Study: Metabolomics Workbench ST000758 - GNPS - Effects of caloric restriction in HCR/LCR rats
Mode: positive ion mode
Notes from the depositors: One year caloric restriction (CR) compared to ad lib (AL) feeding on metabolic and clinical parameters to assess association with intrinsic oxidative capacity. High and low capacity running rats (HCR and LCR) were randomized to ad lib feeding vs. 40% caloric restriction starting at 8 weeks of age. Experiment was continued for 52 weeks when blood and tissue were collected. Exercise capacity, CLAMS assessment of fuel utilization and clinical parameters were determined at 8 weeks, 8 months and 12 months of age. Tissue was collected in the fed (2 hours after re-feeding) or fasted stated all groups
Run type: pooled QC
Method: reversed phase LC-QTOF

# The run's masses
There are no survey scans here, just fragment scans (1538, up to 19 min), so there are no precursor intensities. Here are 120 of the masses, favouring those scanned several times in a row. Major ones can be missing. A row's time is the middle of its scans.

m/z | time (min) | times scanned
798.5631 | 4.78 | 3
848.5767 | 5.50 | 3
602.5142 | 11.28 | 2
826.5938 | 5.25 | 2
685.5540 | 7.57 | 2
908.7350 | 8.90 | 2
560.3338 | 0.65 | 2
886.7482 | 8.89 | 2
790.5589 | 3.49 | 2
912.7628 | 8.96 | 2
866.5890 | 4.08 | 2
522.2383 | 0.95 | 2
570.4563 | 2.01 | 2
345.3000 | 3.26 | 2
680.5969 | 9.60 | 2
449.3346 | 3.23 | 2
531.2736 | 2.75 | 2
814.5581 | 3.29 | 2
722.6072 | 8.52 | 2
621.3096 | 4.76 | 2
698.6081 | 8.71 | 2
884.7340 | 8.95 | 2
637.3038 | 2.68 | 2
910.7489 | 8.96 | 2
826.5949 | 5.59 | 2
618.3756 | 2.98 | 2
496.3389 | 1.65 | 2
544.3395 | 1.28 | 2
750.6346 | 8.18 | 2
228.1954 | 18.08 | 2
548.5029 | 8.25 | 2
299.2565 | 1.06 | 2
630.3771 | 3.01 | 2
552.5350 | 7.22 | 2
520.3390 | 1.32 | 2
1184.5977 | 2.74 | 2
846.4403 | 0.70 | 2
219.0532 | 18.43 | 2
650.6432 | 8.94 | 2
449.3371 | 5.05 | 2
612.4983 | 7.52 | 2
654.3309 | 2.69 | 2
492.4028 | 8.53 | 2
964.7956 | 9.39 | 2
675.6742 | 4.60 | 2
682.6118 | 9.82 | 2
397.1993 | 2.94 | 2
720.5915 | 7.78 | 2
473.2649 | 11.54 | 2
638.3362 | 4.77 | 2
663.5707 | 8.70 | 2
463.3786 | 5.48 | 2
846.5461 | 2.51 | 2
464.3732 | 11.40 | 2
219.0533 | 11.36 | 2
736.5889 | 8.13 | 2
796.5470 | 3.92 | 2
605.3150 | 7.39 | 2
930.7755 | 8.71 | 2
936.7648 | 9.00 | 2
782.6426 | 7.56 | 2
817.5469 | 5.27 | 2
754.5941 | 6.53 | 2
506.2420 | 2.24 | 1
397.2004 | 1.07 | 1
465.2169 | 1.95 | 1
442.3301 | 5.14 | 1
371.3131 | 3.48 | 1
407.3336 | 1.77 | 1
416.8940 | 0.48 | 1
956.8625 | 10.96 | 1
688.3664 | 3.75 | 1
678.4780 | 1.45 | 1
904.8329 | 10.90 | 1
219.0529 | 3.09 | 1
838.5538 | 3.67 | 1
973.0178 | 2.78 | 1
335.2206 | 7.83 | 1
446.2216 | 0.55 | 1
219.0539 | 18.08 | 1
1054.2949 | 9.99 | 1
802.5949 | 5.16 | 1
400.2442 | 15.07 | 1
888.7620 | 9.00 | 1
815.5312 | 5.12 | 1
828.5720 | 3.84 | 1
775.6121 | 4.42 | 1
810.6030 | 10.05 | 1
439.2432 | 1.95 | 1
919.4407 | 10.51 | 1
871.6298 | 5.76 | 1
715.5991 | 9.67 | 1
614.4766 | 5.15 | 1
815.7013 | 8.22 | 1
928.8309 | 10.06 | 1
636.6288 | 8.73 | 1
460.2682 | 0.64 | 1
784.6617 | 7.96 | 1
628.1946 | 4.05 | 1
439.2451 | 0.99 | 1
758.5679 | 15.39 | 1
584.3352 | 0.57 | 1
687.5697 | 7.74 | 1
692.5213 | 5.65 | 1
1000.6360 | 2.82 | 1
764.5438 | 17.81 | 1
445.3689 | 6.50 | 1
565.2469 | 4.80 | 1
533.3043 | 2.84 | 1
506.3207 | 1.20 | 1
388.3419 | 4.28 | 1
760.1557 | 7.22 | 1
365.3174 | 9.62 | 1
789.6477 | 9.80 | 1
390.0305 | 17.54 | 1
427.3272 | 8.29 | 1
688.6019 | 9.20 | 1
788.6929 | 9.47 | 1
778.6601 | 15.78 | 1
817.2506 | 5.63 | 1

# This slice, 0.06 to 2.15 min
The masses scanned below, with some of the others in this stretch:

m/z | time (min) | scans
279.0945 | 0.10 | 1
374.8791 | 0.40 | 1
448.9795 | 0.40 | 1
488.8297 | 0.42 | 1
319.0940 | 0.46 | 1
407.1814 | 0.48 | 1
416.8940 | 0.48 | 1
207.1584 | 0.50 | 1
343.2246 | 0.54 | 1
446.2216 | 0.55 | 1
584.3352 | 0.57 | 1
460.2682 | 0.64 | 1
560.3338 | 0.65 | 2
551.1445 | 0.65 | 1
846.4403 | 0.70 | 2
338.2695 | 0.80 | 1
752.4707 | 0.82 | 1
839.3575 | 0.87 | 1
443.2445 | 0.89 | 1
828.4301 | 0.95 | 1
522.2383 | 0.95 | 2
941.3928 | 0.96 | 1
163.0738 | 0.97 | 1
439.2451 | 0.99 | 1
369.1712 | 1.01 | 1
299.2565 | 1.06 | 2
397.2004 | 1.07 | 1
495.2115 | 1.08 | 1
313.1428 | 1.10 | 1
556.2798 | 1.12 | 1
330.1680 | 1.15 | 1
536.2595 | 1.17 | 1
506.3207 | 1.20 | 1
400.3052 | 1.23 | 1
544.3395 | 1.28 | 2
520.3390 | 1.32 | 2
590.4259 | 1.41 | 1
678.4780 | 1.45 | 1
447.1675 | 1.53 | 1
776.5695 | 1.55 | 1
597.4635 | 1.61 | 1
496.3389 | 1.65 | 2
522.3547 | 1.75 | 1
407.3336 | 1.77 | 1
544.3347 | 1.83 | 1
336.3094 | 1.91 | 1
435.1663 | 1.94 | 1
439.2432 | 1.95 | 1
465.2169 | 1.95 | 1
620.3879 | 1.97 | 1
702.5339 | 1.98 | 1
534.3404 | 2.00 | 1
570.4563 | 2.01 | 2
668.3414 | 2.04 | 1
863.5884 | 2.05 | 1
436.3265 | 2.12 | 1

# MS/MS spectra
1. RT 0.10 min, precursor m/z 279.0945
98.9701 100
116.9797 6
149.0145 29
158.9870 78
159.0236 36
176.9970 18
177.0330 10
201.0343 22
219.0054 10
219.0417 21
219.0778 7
Ion formula probably C18H16OP+. A better scan would help confirm this. Some main peaks are unassigned, so the spectrum may be mixed.

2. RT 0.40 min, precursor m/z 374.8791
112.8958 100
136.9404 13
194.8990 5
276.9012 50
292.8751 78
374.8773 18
Likely inorganic or metal-containing ion. Estimated probability 0.80.

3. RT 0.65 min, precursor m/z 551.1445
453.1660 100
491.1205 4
Formula candidates: C22H33O12P2+, score 0.41. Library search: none.

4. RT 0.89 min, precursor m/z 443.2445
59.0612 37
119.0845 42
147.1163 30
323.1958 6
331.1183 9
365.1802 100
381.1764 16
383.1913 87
Fragments with one fitting formula: 147.1163 C11H15+, 59.0612 C2H7N2+. No confident formula. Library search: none.

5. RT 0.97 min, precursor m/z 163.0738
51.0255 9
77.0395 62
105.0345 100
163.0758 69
Ion formula C10H11O2+; adduct and structure open. Estimated probability 1.00.
Structure candidates, most likely first: Allyl benzoate, C=CCOC(=O)c1ccccc1 as [M+H]+: 32% | Benzoylacetone, CC(=O)CC(=O)c1ccccc1 as [M+H]+: 7% | cyclopropyl benzoate, O=C(OC1CC1)c1ccccc1 as [M+H]+: 4% | 3-hydroxypropyl benzoate, O=C(OCCCO)c1ccccc1 as [M+H-H2O]+: 3% | 2-hydroxypropyl benzoate, CC(O)COC(=O)c1ccccc1 as [M+H-H2O]+: 3% | something else: 51%
Peaks: 163.0758 = C10H11O2+ (precursor) | 105.0345 = C7H5O+ loss of C3H6O | 77.0395 = C6H5+ loss of C4H6O2

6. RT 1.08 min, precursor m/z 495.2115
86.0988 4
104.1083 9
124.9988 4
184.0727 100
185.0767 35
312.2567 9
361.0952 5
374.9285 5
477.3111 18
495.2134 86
Formula candidates: C27H31N2O7+, score 0.11. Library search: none.

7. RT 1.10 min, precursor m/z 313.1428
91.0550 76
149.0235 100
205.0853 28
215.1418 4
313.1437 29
Ion formula C19H21O4+; adduct and structure open. Estimated probability 1.00.
Peaks: 313.1437 = C19H21O4+ (precursor) | 215.1418 = C15H19O+ loss of C4H2O3 | 205.0853 = C12H13O3+ | 149.0235 = C8H5O3+ | 91.0550 = C7H7+

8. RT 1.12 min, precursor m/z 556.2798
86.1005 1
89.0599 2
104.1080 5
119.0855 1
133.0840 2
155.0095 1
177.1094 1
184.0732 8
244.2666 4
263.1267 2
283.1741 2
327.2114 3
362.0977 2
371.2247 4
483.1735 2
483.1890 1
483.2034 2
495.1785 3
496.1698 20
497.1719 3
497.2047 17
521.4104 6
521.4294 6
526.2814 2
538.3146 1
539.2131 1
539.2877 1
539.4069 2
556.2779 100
Fragments with one fitting formula: 119.0855 C9H11+, 104.1080 C5H14NO+, 89.0599 C4H9O2+. Often a marker: 104.1080 (choline); isomers are possible. No confident formula. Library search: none.

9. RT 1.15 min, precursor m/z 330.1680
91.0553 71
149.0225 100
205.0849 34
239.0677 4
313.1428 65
Benzyl butyl phthalate, CCCCOC(=O)c1ccccc1C(=O)OCc1ccccc1 or a close isomer (C19H20O4, [M+NH4]+). Estimated probability 0.99. Class: Benzene and substituted derivatives.
Peaks: 313.1428 = C19H21O4+ loss of NH3 | 205.0849 = C12H13O3+ | 149.0225 = C8H5O3+ | 91.0553 = C7H7+

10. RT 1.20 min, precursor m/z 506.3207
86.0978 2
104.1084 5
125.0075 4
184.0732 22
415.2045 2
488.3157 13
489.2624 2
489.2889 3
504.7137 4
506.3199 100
Level 3: LPC 17:2 | C25H48NO7P | [M+H]+.
Peaks: 506.3199 = C25H49NO7P+ (precursor) | 488.3157 = C25H47NO6P+ loss of H2O | 184.0732 = C5H15NO4P+

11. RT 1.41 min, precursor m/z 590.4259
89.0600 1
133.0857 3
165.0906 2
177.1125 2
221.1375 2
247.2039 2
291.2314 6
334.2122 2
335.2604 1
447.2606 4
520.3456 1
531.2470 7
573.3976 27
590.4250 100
Ion C31H60NO9+, likely [M+NH4]+ of C31H56O9; structure open. Estimated probability 0.93.
Structure candidates for C31H56O9 [M+NH4]+, most likely first: CCCCCCCCCc1ccc(OCCOCCOCCOCCOCCOCCOCCOCCO)cc1: 43% | CCCCCCC(C)(C)c1ccc(OCCOCCOCCOCCOCCOCCOCCOCCO)cc1: 11% | CCCCC(CCCC)c1ccc(OCCOCCOCCOCCOCCOCCOCCOCCO)cc1: 4% | CCC(C)CCC(CC)c1ccc(OCCOCCOCCOCCOCCOCCOCCOCCO)cc1: 4% | something else: 38%
Peaks: 590.4250 = C31H60NO9+ (precursor) | 573.3976 = C31H57O9+ loss of NH3 | 520.3456 = C26H50NO9+ loss of C5H10 | 447.2606 = C22H39O9+ | 291.2314 = C19H31O2+ | 165.0906 = C10H13O2+

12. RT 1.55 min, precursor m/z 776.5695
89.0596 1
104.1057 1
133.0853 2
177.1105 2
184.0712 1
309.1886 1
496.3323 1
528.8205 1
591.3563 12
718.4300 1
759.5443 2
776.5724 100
Ion C38H82NO14+, likely [M+NH4]+ of C38H78O14; structure open. Estimated probability 0.77.
Structure candidates for C38H78O14 [M+NH4]+, most likely first: CCCCCCCCCCCCOCCOCCOCCOCCOCCOCCOCCOCCOCCOCCOCCOCCOCCO: 21% | something else: 79%
Peaks: 776.5724 = C38H82NO14+ (precursor) | 759.5443 = C38H79O14+ loss of NH3 | 591.3563 = C26H55O14+ | 133.0853 = C6H13O3+ | 89.0596 = C4H9O2+

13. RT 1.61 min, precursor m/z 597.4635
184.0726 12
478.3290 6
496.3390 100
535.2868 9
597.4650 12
Ion formula probably C30H65N2O9+. Another ion of the same compound would help confirm this.

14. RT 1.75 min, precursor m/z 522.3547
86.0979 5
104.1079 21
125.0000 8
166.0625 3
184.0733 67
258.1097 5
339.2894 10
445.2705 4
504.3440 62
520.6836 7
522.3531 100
Lipid: LPC 18:1 (C26H52NO7P, [M+H]+).
Peaks: 522.3531 = C26H53NO7P+ (precursor) | 504.3440 = C26H51NO6P+ loss of H2O | 445.2705 = C23H42O6P+ | 339.2894 = C21H39O3+ | 258.1097 = C8H21NO6P+ | 184.0733 = C5H15NO4P+ | 166.0625 = C5H13NO3P+ | 125.0000 = C2H6O4P+ | 104.1079 = C5H14NO+

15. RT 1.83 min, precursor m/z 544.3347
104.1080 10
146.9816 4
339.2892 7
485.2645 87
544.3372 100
Appears at about the same time as scan 14, and the two masses fit one molecule, C26H52NO7P, as [M+H]+ there and [M+Na]+ here. That would make the ion C26H52NNaO7P+.
Peaks: 544.3372 = C26H52NNaO7P+ (precursor) | 485.2645 = C23H43NaO7P+ loss of C3H9N | 146.9816 = C2H5NaO4P+ | 104.1080 = C5H14NO+

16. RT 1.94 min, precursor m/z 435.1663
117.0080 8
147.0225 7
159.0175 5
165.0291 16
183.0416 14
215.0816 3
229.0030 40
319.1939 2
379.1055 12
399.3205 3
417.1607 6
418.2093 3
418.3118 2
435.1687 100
Ion C19H33O7P2+, likely [M+H]+ of C19H32O7P2; structure open. Estimated probability 0.93.
Structure candidates for C19H32O7P2 [M+H]+, most likely first: CC(C)(C)c1ccc(OP2OCC(CO)(COP(O)O)CO2)c(C(C)(C)C)c1 (in silico): 20% | something else: 80%
Peaks: 435.1687 = C19H33O7P2+ (precursor) | 417.1607 = C19H31O6P2+ loss of H2O | 379.1055 = C15H25O7P2+ loss of C4H8 | 229.0030 = C5H11O6P2+

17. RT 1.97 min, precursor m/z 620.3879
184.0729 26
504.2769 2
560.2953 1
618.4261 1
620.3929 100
Ion formula probably C31H59NO9P+. A better scan would help confirm this. Estimated probability 0.78.
Peaks: 620.3929 = C31H59NO9P+ (precursor) | 184.0729 = C5H15NO4P+

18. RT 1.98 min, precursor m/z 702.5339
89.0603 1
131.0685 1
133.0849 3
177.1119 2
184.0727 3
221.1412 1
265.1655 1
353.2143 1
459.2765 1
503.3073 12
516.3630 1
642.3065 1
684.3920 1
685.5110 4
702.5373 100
Ion formula probably C35H76NO12+. Estimated probability 0.64.
Structure candidates for C35H72O12 [M+NH4]+, most likely first: CCCCCCCCCCCCCOCCOCCOCCOCCOCCOCCOCCOCCOCCOCCOCCO: 13% | CCCCCCCCCCCC(C)OCCOCCOCCOCCOCCOCCOCCOCCOCCOCCOCCO (in silico): 8% | something else: 79%
Peaks: 702.5373 = C35H76NO12+ (precursor) | 685.5110 = C35H73O12+ loss of NH3 | 503.3073 = C22H47O12+ | 265.1655 = C12H25O6+ | 177.1119 = C8H17O4+ | 89.0603 = C4H9O2+

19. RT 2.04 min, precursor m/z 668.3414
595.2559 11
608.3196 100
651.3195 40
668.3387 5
Precursor loses C2H4O2 to 608.3196. Formula candidates: C37H50NO10+, score 0.10. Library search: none.

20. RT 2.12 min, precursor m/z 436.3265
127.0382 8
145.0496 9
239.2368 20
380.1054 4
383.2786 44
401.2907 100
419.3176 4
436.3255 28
Ion C22H46NO7+, likely [M+NH4]+ of C22H42O7; structure open. Estimated probability 0.97.
Structure candidates for C22H42O7 [M+NH4]+, most likely first: CCCCCCCCCCCCCCCC(=O)OCC1OC(O)C(O)C(O)C1O: 14% | something else: 86%
Peaks: 436.3255 = C22H46NO7+ (precursor) | 401.2907 = C22H41O6+ loss of H2O + NH3 | 383.2786 = C22H39O5+ loss of 2 H2O + NH3 | 239.2368 = C16H31O+ | 145.0496 = C6H9O4+ | 127.0382 = C6H7O3+

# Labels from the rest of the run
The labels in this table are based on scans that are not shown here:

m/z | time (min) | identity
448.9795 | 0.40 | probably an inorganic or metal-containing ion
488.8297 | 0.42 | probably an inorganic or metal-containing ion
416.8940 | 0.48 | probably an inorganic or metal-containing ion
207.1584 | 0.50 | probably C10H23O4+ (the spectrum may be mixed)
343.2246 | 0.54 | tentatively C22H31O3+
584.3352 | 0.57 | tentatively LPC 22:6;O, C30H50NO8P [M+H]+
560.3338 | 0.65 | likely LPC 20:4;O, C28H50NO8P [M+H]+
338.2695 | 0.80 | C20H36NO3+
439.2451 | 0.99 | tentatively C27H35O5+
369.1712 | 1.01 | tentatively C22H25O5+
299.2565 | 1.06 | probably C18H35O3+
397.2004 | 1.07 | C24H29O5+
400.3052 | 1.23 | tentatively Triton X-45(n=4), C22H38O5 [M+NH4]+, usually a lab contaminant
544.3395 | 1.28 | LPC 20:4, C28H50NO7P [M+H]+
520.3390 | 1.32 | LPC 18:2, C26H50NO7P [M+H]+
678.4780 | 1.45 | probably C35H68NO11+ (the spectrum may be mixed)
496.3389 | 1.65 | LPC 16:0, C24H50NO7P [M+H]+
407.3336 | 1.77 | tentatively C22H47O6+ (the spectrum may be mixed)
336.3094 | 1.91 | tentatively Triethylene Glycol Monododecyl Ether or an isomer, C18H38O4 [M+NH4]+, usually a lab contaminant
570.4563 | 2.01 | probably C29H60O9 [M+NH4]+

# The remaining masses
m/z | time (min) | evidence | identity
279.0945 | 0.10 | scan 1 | tentatively C18H16OP+ (the spectrum may be mixed)
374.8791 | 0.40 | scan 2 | probably an inorganic or metal-containing ion
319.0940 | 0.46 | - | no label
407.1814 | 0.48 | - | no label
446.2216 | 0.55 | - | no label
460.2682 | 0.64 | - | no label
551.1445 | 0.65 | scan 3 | no label
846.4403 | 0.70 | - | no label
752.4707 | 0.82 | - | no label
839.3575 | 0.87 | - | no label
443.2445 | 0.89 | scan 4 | no label
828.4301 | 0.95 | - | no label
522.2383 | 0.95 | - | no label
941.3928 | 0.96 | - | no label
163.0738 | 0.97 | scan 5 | C10H11O2+
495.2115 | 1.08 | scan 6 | no label
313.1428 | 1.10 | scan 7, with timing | probably [M+H]+ of the molecule that gives 330.1680 (Benzyl butyl phthalate or an isomer), usually a lab contaminant
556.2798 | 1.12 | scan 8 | no label
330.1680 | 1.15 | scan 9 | Benzyl butyl phthalate or an isomer, C19H20O4 [M+NH4]+, usually a lab contaminant
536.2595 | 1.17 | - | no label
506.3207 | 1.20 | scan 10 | LPC 17:2, C25H48NO7P [M+H]+
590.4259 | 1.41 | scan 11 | probably C31H56O9 [M+NH4]+
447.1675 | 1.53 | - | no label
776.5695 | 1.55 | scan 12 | probably C38H78O14 [M+NH4]+
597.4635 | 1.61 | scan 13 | tentatively C30H65N2O9+
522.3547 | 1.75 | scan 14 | LPC 18:1, C26H52NO7P [M+H]+
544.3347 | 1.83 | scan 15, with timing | probably [M+Na]+ of the molecule that gives 522.3547 (LPC 18:1)
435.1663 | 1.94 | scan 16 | probably C19H32O7P2 [M+H]+
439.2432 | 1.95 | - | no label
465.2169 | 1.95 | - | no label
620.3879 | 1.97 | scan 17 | tentatively C31H59NO9P+
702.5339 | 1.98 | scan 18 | tentatively C35H76NO12+
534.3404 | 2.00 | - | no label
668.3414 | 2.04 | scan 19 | no label
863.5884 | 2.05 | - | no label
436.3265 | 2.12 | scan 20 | probably C22H42O7 [M+NH4]+

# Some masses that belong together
- At 1.15 min, 2 masses probably come from one molecule, Benzyl butyl phthalate or an isomer (C19H20O4), usually a lab contaminant: 330.1680 [M+NH4]+ and 313.1428 [M+H]+.
- At 1.75 min, 2 masses probably come from one molecule, LPC 18:1 (C26H52NO7P): 522.3547 [M+H]+ and 544.3347 [M+Na]+.